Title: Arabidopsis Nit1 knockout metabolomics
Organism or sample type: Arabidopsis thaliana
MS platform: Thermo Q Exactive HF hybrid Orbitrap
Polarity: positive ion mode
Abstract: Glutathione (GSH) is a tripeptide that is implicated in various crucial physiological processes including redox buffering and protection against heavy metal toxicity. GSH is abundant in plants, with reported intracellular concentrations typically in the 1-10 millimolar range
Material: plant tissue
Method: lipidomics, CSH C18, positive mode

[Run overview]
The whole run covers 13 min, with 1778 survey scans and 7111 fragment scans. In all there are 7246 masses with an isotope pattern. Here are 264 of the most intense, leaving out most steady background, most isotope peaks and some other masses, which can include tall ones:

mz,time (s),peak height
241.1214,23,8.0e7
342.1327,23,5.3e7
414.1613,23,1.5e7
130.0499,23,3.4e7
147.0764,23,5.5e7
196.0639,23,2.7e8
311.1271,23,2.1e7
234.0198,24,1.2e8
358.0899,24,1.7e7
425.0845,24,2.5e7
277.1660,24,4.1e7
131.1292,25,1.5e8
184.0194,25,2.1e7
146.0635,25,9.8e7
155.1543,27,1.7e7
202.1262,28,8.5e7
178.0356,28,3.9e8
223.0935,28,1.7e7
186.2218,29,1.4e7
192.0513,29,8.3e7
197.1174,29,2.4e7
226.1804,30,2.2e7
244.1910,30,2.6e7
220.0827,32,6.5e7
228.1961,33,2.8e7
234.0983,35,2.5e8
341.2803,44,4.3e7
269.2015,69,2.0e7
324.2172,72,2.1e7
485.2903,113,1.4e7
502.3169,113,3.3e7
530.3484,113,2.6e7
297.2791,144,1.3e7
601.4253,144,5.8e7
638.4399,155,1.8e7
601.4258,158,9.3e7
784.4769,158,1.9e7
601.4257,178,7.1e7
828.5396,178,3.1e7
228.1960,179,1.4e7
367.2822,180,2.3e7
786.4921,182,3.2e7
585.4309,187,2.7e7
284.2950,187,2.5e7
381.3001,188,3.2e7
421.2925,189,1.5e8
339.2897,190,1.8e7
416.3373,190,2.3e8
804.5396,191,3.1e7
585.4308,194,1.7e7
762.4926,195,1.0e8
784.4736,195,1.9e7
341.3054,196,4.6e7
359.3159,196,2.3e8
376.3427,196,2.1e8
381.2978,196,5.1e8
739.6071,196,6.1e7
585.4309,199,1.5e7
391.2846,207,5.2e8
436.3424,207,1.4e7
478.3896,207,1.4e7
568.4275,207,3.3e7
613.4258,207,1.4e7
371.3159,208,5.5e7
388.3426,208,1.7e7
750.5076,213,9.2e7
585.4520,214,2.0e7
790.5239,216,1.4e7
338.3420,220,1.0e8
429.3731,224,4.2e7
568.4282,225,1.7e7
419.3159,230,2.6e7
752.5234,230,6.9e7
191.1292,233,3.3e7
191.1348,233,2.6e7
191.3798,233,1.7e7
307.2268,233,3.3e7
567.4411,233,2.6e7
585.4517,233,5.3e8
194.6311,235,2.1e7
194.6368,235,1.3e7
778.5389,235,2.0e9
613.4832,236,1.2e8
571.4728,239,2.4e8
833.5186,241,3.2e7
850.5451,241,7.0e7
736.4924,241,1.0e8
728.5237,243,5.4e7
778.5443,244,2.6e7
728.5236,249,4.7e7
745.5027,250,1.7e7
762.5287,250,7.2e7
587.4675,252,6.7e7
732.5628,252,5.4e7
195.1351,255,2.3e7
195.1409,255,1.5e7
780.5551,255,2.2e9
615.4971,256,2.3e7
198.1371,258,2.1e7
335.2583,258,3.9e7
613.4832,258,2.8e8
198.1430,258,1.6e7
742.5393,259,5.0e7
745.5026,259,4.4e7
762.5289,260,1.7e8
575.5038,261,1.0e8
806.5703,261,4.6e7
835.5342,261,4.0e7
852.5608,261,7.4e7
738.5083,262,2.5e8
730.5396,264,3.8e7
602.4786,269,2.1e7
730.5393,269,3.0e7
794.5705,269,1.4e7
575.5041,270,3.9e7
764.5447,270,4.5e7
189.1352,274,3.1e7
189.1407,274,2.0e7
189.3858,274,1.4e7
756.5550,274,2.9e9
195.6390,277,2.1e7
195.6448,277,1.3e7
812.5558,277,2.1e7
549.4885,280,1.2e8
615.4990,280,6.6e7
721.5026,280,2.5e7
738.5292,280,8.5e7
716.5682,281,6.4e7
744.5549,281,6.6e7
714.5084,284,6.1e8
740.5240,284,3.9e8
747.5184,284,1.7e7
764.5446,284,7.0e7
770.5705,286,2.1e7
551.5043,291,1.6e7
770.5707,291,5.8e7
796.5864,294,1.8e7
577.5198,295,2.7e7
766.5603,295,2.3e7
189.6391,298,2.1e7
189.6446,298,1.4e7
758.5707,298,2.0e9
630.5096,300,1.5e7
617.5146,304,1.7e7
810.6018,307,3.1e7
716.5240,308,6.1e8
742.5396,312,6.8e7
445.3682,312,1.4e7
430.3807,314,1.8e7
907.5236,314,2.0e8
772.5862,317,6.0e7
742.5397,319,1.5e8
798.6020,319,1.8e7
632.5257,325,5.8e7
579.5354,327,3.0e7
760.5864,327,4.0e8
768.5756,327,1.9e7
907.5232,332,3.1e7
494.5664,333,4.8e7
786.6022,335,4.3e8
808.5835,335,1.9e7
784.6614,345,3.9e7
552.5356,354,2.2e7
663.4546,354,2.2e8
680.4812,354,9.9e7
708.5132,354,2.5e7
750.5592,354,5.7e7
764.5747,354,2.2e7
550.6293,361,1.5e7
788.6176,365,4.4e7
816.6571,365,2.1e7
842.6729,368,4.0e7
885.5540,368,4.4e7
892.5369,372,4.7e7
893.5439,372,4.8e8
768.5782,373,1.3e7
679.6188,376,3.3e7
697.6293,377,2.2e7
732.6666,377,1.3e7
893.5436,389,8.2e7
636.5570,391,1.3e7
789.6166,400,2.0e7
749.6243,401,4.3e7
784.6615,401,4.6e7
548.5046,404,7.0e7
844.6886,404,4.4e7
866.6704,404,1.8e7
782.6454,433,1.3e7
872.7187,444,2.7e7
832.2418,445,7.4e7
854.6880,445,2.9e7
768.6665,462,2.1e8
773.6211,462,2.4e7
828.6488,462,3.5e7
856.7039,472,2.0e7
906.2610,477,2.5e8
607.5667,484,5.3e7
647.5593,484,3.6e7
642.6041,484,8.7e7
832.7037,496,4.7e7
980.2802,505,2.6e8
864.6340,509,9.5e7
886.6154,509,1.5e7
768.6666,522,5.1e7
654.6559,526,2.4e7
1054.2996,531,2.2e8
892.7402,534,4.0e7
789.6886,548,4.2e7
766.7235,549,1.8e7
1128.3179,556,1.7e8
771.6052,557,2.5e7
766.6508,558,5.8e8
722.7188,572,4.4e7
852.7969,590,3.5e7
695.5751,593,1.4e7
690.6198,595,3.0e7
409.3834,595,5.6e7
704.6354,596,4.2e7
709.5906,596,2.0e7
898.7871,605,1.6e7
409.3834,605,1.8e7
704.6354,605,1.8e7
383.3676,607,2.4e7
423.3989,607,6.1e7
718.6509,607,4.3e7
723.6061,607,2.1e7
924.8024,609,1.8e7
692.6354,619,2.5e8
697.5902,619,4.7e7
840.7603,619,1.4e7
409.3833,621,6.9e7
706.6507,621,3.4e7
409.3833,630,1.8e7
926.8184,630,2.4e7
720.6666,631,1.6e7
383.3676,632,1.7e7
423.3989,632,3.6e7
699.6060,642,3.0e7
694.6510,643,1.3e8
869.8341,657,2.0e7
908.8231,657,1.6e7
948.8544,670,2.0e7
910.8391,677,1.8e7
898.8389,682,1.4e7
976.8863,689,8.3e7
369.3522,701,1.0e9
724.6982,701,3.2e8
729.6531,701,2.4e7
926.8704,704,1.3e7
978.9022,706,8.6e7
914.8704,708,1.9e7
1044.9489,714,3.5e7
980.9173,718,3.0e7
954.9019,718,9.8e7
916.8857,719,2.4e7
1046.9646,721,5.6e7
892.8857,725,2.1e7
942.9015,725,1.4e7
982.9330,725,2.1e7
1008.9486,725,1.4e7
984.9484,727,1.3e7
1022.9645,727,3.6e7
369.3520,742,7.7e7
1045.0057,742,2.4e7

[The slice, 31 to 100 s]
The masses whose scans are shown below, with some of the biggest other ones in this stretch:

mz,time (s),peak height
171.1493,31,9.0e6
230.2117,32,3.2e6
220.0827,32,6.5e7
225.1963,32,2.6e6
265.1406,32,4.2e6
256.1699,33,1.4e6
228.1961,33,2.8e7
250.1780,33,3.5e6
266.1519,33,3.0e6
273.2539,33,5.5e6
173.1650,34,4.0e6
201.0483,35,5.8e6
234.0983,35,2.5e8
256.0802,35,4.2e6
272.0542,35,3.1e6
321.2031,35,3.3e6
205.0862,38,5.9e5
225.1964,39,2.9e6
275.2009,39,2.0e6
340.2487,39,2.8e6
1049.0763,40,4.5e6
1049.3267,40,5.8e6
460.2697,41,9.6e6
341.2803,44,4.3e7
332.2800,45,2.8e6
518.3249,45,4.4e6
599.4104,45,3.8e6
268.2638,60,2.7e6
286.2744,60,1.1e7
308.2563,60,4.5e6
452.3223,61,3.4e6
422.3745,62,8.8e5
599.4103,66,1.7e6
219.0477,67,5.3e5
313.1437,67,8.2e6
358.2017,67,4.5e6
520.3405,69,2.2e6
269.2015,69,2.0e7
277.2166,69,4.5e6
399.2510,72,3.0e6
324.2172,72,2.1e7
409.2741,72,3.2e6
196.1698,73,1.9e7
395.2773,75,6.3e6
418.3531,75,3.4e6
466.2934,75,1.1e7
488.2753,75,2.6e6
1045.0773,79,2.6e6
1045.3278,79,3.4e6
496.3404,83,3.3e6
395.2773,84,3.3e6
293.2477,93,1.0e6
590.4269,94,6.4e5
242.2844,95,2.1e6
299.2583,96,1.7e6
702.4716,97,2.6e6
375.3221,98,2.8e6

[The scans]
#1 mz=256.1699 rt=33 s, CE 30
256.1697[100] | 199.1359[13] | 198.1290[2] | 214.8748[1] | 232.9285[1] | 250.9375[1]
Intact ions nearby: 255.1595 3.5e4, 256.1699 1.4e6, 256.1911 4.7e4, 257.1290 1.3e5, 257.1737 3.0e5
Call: Formula candidates: C17H22NO+ 0.66. Top candidate: [M+H]+ of C17H21NO. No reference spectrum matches.

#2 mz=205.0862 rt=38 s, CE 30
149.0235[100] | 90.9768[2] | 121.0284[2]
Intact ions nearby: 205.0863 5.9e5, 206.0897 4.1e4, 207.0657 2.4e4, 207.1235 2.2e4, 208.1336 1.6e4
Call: Ion formula C12H13O3+; adduct and structure open.
Peak assignments:
  149.0235 C8H5O3+ loss of C4H8

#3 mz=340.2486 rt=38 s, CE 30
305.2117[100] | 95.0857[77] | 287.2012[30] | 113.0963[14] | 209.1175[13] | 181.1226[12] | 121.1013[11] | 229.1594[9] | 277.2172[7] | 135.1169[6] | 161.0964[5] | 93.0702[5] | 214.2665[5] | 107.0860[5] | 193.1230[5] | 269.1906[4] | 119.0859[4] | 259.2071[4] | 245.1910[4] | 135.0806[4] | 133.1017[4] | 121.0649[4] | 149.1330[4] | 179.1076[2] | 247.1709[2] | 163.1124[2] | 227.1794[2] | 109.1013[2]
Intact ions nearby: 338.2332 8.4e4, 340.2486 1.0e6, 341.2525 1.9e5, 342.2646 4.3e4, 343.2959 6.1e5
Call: Ion C19H34NO4+, likely [M+NH4]+ of C19H30O4; structure open.
Peak assignments:
  305.2117 C19H29O3+ loss of H2O + NH3
  287.2012 C19H27O2+ loss of 2 H2O + NH3
  277.2172 C18H29O2+ loss of CH5NO2
  269.1906 C19H25O+
  245.1910 C17H25O+
  229.1594 C16H21O+
  209.1175 C12H17O3+
  193.1230 C12H17O2+
  181.1226 C11H17O2+
  161.0964 C11H13O+
  135.1169 C10H15+
  135.0806 C9H11O+
  119.0859 C9H11+
  113.0963 C7H13O+
  107.0860 C8H11+
  95.0857 C7H11+
  93.0702 C7H9+

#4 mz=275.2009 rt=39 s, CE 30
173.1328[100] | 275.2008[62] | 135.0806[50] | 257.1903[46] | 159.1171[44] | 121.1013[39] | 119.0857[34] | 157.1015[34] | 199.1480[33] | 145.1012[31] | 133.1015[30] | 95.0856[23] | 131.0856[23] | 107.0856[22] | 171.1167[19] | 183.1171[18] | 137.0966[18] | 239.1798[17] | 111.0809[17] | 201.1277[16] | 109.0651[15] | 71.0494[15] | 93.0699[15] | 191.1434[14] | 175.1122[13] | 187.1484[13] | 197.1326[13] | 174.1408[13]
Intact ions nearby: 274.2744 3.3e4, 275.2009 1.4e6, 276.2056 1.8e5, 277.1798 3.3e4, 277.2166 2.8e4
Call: Ion formula C18H27O2+; adduct and structure open. Class: Prenol lipids.
Peak assignments:
  275.2008 C18H27O2+ precursor
  257.1903 C18H25O+ loss of H2O
  239.1798 C18H23+ loss of 2 H2O
  201.1277 C14H17O+ loss of C4H10O
  199.1480 C15H19+ loss of C3H8O2
  197.1326 C15H17+
  191.1434 C13H19O+ loss of C5H8O
  187.1484 C14H19+ loss of C4H8O2
  175.1122 C12H15O+
  174.1408 C13H18+•
  173.1328 C13H17+
  171.1167 C13H15+
  159.1171 C12H15+
  157.1015 C12H13+
  145.1012 C11H13+
  137.0966 C9H13O+
  135.0806 C9H11O+
  133.1015 C10H13+
  131.0856 C10H11+
  119.0857 C9H11+
  111.0809 C7H11O+
  109.0651 C7H9O+
  107.0856 C8H11+
  95.0856 C7H11+
  93.0699 C7H9+
  71.0494 C4H7O+

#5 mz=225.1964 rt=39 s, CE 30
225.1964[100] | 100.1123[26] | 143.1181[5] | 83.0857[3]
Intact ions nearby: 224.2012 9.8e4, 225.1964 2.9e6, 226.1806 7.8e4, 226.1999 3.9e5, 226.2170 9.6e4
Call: Dicyclohexylurea, O=C(NC1CCCCC1)NC1CCCCC1; C13H24N2O, [M+H]+. No standard was run. Class: Organic carbonic acids and derivatives.
Peak assignments:
  225.1964 C13H25N2O+ precursor
  143.1181 C7H15N2O+ loss of C6H10
  100.1123 C6H14N+
  83.0857 C6H11+
Possible structures for C13H24N2O [M+H]+ (probability):
  Dicyclohexylurea, O=C(NC1CCCCC1)NC1CCCCC1: 98%
  something else: 2%

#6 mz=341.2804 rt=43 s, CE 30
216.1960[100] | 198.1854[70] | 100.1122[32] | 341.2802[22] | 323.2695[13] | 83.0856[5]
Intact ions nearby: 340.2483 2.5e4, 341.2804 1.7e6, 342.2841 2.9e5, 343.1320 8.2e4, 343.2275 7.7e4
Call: [M+H]+, C19H36N2O3, O=C(O)CCCCCCCCCCCN=C(O)NC1CCCCC1, CUDA (internal standard) [level 2] Chain, branch and double-bond positions are not determined.
Peak assignments:
  341.2802 C19H37N2O3+ precursor
  323.2695 C19H35N2O2+ loss of H2O
  216.1960 C12H26NO2+
  198.1854 C12H24NO+
  100.1122 C6H14N+
  83.0856 C6H11+

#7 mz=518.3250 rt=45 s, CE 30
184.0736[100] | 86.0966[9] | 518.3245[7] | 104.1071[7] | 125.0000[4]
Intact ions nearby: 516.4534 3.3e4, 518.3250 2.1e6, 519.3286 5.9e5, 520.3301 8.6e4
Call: Level 3: LPC 18:3 | C26H48NO7P | [M+H]+.
Peak assignments:
  518.3245 C26H49NO7P+ precursor
  184.0736 C5H15NO4P+
  125.0000 C2H6O4P+
  104.1071 C5H14NO+
  86.0966 C5H12N+

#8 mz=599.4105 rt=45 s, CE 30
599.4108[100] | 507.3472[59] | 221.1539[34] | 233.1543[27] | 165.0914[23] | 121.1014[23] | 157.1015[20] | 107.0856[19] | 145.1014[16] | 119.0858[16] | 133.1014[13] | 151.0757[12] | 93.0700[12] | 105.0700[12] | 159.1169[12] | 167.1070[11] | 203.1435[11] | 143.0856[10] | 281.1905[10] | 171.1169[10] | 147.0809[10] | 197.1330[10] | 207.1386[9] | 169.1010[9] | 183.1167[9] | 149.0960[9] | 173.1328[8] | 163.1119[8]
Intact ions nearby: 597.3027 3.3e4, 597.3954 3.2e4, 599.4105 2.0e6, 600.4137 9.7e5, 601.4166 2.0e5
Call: Ion formula C40H55O4+; adduct and structure open. Class: Prenol lipids.
Peak assignments:
  599.4108 C40H55O4+ precursor
  507.3472 C33H47O4+ loss of C7H8
  281.1905 C20H25O+
  233.1543 C15H21O2+
  221.1539 C14H21O2+
  207.1386 C13H19O2+
  203.1435 C14H19O+
  197.1330 C15H17+
  183.1167 C14H15+
  173.1328 C13H17+
  171.1169 C13H15+
  169.1010 C13H13+
  167.1070 C10H15O2+
  165.0914 C10H13O2+
  163.1119 C11H15O+
  159.1169 C12H15+
  157.1015 C12H13+
  151.0757 C9H11O2+
  149.0960 C10H13O+
  147.0809 C10H11O+
  145.1014 C11H13+
  143.0856 C11H11+
  133.1014 C10H13+
  119.0858 C9H11+
  107.0856 C8H11+
  105.0700 C8H9+
  93.0700 C7H9+

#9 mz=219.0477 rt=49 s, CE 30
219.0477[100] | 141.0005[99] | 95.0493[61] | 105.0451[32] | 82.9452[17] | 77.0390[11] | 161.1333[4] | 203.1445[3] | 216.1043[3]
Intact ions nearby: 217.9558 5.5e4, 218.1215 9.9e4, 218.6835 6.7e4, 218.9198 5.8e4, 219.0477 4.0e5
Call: Ion C12H11O2S+, likely [M+H]+ of C12H10O2S; structure open.
Peak assignments:
  219.0477 C12H11O2S+ precursor
  141.0005 C6H5O2S+ loss of C6H6
  95.0493 C6H7O+
  77.0390 C6H5+
Possible structures for C12H10O2S [M+H]+ (probability):
  Diphenylsulfone, O=S(=O)(c1ccccc1)c1ccccc1: 44%
  something else: 56%

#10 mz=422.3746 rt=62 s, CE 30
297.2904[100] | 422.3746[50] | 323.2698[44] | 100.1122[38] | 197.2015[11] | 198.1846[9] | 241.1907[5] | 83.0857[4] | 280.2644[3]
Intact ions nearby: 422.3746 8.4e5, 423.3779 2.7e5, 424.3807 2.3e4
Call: Ion C25H48N3O2+, likely [M+H]+ of C25H47N3O2; structure open.
Peak assignments:
  422.3746 C25H48N3O2+ precursor
  323.2698 C19H35N2O2+ loss of C6H13N
  297.2904 C18H37N2O+
  241.1907 C13H25N2O2+
  198.1846 C12H24NO+
  197.2015 C12H25N2+
  100.1122 C6H14N+
Possible structures for C25H47N3O2 [M+H]+ (probability):
  O=C(CCCCCCCCCCCNC(=O)NC1CCCCC1)NC1CCCCC1 (in silico): 23%
  something else: 77%

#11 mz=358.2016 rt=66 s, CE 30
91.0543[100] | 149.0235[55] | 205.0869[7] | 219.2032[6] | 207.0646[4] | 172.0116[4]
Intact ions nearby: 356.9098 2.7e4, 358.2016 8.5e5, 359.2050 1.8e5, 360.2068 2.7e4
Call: Ion C21H28NO4+, likely [M+NH4]+ of C21H24O4; structure open.
Peak assignments:
  207.0646 C11H11O4+
  205.0869 C12H13O3+
  149.0235 C8H5O3+
  91.0543 C7H7+
Possible structures for C21H24O4 [M+NH4]+ (probability):
  1-O-butyl 2-O-(1-phenylpropyl) benzene-1,2-dicarboxylate, CCCCOC(=O)c1ccccc1C(=O)OC(CC)c1ccccc1: 11%
  1-O-butyl 2-O-(3-phenylpropyl) benzene-1,2-dicarboxylate, CCCCOC(=O)c1ccccc1C(=O)OCCCc1ccccc1: 6%
  1-O-butyl 3-O-(3-phenylpropyl) benzene-1,3-dicarboxylate, CCCCOC(=O)c1cccc(C(=O)OCCCc2ccccc2)c1: 3%
  something else: 80%

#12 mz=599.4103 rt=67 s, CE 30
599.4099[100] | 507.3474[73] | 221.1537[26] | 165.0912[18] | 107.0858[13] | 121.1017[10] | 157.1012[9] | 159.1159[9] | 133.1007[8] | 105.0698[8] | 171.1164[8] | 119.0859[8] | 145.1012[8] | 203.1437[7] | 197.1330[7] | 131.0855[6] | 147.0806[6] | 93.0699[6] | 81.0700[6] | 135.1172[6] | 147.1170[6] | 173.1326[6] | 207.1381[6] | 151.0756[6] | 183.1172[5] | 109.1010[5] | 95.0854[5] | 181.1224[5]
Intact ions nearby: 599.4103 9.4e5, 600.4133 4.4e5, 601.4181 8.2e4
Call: Ion formula C40H55O4+; adduct and structure open.
Peak assignments:
  599.4099 C40H55O4+ precursor
  507.3474 C33H47O4+ loss of C7H8
  221.1537 C14H21O2+
  207.1381 C13H19O2+
  203.1437 C14H19O+
  197.1330 C15H17+
  183.1172 C14H15+
  181.1224 C11H17O2+
  173.1326 C13H17+
  171.1164 C13H15+
  165.0912 C10H13O2+
  157.1012 C12H13+
  151.0756 C9H11O2+
  147.1170 C11H15+
  147.0806 C10H11O+
  145.1012 C11H13+
  135.1172 C10H15+
  133.1007 C10H13+
  131.0855 C10H11+
  119.0859 C9H11+
  109.1010 C8H13+
  107.0858 C8H11+
  105.0698 C8H9+
  95.0854 C7H11+
  93.0699 C7H9+
  81.0700 C6H9+

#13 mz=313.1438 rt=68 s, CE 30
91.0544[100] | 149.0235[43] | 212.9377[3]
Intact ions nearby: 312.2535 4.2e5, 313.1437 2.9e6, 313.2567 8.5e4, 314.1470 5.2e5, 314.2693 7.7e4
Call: Benzyl butyl phthalate, CCCCOC(=O)c1ccccc1C(=O)OCc1ccccc1 or a close isomer (C19H20O4, [M+H]+).
Peak assignments:
  149.0235 C8H5O3+
  91.0544 C7H7+

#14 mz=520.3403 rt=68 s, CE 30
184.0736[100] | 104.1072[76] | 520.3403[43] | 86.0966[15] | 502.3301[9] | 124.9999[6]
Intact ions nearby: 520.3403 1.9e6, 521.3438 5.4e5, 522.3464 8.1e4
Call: lysophosphatidylcholine; LPC 18:2; C26H50NO7P; [M+H]+.
Peak assignments:
  520.3403 C26H51NO7P+ precursor
  502.3301 C26H49NO6P+ loss of H2O
  184.0736 C5H15NO4P+
  124.9999 C2H6O4P+
  104.1072 C5H14NO+
  86.0966 C5H12N+

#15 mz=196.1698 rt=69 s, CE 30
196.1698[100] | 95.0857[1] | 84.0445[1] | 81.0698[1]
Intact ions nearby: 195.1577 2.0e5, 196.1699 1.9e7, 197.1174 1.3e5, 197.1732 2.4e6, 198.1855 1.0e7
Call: Ion formula C12H22NO+; adduct and structure open.
Peak assignments:
  196.1698 C12H22NO+ precursor
  95.0857 C7H11+
  84.0445 C4H6NO+
  81.0698 C6H9+

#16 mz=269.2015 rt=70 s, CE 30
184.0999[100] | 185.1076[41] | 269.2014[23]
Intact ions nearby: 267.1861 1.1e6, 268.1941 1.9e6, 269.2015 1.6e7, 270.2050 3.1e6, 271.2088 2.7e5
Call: C18H24N2, seen as [M+H]+. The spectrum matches 6PPD, CC(C)CC(C)Nc1ccc(Nc2ccccc2)cc1 (MSI level 2).
Peak assignments:
  269.2014 C18H25N2+ precursor
  185.1076 C12H13N2+ loss of C6H12
  184.0999 C12H12N2+•

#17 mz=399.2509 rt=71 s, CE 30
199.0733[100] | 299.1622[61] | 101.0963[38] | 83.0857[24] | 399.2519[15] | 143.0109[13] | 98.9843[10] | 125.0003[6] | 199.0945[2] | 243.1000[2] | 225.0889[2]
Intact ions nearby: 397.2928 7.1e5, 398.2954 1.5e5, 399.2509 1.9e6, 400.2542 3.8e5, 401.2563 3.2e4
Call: Neutral formula C18H39O7P ([M+H]+); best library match Tri(butoxyethyl)phosphate, SMILES CCCCOCCOP(=O)(OCCOCCCC)OCCOCCCC.
Peak assignments:
  399.2519 C18H40O7P+ precursor
  299.1622 C12H28O6P+
  243.1000 C8H20O6P+
  225.0889 C8H18O5P+
  199.0733 C6H16O5P+
  143.0109 C2H8O5P+
  125.0003 C2H6O4P+
  101.0963 C6H13O+
  98.9843 H4O4P+
  83.0857 C6H11+

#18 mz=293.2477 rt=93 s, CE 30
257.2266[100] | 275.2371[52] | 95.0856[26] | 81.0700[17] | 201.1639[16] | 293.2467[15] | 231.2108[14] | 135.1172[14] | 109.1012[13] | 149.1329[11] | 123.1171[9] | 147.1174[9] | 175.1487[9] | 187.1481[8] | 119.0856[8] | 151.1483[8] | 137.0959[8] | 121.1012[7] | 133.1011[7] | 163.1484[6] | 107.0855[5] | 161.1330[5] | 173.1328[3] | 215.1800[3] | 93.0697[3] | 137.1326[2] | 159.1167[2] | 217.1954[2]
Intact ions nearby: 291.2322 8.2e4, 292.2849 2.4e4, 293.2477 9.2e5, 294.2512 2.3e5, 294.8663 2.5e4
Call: Ion C19H33O2+, likely [M+H]+ of C19H32O2; structure open.
Peak assignments:
  293.2467 C19H33O2+ precursor
  275.2371 C19H31O+ loss of H2O
  257.2266 C19H29+ loss of 2 H2O
  231.2108 C17H27+ loss of C2H6O2
  175.1487 C13H19+
  163.1484 C12H19+
  161.1330 C12H17+
  151.1483 C11H19+
  149.1329 C11H17+
  147.1174 C11H15+
  137.0959 C9H13O+
  135.1172 C10H15+
  133.1011 C10H13+
  123.1171 C9H15+
  119.0856 C9H11+
  109.1012 C8H13+
  107.0855 C8H11+
  95.0856 C7H11+
  81.0700 C6H9+

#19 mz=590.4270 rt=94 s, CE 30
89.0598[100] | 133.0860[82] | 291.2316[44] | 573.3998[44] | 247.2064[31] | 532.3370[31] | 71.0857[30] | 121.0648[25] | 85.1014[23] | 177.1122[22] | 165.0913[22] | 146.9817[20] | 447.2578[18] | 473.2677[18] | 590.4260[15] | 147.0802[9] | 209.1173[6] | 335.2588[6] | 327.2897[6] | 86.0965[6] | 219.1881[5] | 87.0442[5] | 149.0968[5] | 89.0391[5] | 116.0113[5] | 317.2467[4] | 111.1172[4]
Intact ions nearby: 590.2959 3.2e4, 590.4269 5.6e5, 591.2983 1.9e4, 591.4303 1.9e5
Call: Ion formula C31H60NO9+; adduct and structure open.
Peak assignments:
  590.4260 C31H60NO9+ precursor
  573.3998 C31H57O9+ loss of NH3
  327.2897 C20H39O3+
  291.2316 C19H31O2+
  247.2064 C17H27O+
  209.1173 C12H17O3+
  165.0913 C10H13O2+
  149.0968 C10H13O+
  147.0802 C10H11O+
  121.0648 C8H9O+
  89.0391 C7H5+
  87.0442 C4H7O2+
  85.1014 C6H13+
  71.0857 C5H11+

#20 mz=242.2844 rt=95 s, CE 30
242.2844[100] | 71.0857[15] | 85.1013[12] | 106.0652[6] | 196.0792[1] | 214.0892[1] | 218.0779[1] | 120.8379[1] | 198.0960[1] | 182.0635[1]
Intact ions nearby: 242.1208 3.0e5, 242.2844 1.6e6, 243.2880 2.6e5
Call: Ion formula C16H36N+; adduct and structure open.
Peak assignments:
  242.2844 C16H36N+ precursor
  85.1013 C6H13+
  71.0857 C5H11+

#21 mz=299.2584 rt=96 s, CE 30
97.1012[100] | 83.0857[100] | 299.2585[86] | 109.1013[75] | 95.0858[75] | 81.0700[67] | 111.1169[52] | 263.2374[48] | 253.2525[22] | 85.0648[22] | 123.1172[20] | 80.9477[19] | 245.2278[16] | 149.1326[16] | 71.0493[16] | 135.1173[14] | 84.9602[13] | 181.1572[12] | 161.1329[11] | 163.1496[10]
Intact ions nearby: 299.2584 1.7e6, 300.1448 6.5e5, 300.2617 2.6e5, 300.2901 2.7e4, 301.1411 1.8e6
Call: Ion formula C18H35O3+; adduct and structure open.
Peak assignments:
  299.2585 C18H35O3+ precursor
  263.2374 C18H31O+ loss of 2 H2O
  253.2525 C17H33O+ loss of CH2O2
  161.1329 C12H17+
  149.1326 C11H17+
  135.1173 C10H15+
  123.1172 C9H15+
  111.1169 C8H15+
  109.1013 C8H13+
  97.1012 C7H13+
  95.0858 C7H11+
  85.0648 C5H9O+
  83.0857 C6H11+
  81.0700 C6H9+
  71.0493 C4H7O+

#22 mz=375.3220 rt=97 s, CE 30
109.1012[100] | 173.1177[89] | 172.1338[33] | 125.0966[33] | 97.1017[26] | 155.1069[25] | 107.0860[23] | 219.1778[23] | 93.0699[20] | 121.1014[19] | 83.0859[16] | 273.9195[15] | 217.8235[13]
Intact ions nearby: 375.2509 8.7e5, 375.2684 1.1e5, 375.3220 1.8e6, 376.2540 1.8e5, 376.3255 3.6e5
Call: Level 4: C20H43N2O4+.
Peak assignments:
  173.1177 C9H17O3+
  172.1338 C9H18NO2+
  155.1069 C9H15O2+
  125.0966 C8H13O+
  109.1012 C8H13+
  107.0860 C8H11+
  97.1017 C7H13+
  93.0699 C7H9+
  83.0859 C6H11+

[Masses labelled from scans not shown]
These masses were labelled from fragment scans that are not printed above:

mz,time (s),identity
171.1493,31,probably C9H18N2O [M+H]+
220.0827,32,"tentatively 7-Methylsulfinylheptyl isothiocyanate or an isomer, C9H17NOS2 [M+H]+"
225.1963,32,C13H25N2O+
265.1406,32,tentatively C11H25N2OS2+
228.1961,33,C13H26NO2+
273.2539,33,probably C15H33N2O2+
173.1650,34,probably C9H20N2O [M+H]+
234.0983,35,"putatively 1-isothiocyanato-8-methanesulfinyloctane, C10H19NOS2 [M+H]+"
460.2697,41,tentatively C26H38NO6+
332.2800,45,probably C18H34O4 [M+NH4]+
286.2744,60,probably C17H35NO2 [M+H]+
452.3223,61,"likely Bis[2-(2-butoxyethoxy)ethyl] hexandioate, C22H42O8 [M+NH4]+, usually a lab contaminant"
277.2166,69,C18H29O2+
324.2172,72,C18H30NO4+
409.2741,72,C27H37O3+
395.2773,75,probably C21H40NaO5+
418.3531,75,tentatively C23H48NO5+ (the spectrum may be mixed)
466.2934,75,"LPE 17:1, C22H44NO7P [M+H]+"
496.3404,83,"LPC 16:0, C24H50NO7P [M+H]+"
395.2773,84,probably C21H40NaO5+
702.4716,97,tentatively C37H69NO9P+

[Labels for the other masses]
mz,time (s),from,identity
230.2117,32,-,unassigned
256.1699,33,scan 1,unassigned
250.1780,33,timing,probably [M+Na]+ of the molecule that gives 228.1961 (C13H25NO2)
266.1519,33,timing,probably [M+K]+ of the molecule that gives 228.1961 (C13H25NO2)
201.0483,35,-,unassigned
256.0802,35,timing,probably [M+Na]+ of the molecule that gives 234.0983 (putatively 1-isothiocyanato-8-methanesulfinyloctane)
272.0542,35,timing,probably [M+K]+ of the molecule that gives 234.0983 (putatively 1-isothiocyanato-8-methanesulfinyloctane)
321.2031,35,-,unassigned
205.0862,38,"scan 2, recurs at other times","C12H13O3+ (perhaps background, or a peak's tail)"
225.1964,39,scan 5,"Dicyclohexylurea, C13H24N2O [M+H]+, usually a lab contaminant"
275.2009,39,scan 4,C18H27O2+
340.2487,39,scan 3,probably C19H30O4 [M+NH4]+
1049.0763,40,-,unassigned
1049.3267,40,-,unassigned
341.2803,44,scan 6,"putatively CUDA (internal standard) or an isomer, C19H36N2O3 [M+H]+, often an added standard"
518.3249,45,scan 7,"LPC 18:3, C26H48NO7P [M+H]+"
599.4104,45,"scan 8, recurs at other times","C40H55O4+ (perhaps background, or a peak's tail)"
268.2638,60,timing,probably [M+H-H2O]+ of the molecule that gives 286.2744 (C17H35NO2)
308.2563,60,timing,probably [M+Na]+ of the molecule that gives 286.2744 (C17H35NO2)
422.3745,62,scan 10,probably C25H47N3O2 [M+H]+
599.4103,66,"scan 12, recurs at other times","C40H55O4+ (perhaps background, or a peak's tail)"
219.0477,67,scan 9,probably C12H10O2S [M+H]+
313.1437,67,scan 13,"Benzyl butyl phthalate or an isomer, C19H20O4 [M+H]+, usually a lab contaminant"
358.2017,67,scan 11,probably C21H24O4 [M+NH4]+
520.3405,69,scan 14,"LPC 18:2, C26H50NO7P [M+H]+"
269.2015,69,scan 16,"putatively 6PPD, C18H24N2 [M+H]+, usually a lab contaminant"
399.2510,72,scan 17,"putatively Tri(butoxyethyl)phosphate, C18H39O7P [M+H]+, usually a lab contaminant"
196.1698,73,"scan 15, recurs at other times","C12H22NO+ (perhaps background, or a peak's tail)"
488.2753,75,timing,probably [M+Na]+ of the molecule that gives 466.2934 (LPE 17:1)
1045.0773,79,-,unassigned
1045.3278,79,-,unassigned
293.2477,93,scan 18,probably C19H32O2 [M+H]+
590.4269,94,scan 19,C31H60NO9+
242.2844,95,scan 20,C16H36N+
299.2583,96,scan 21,C18H35O3+
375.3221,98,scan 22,C20H43N2O4+

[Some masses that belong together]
- At 33 s, 3 masses probably come from one molecule, C13H25NO2: 228.1961 [M+H]+, 250.1780 [M+Na]+ and 266.1519 [M+K]+.
- At 35 s, 3 masses probably come from one molecule, putatively 1-isothiocyanato-8-methanesulfinyloctane (C10H19NOS2): 234.0983 [M+H]+, 256.0802 [M+Na]+ and 272.0542 [M+K]+.
- At 60 s, 3 masses probably come from one molecule, C17H35NO2: 286.2744 [M+H]+, 308.2563 [M+Na]+ and 268.2638 [M+H-H2O]+.
- At 75 s, 2 masses probably come from one molecule, LPE 17:1 (C22H44NO7P): 466.2934 [M+H]+ and 488.2753 [M+Na]+.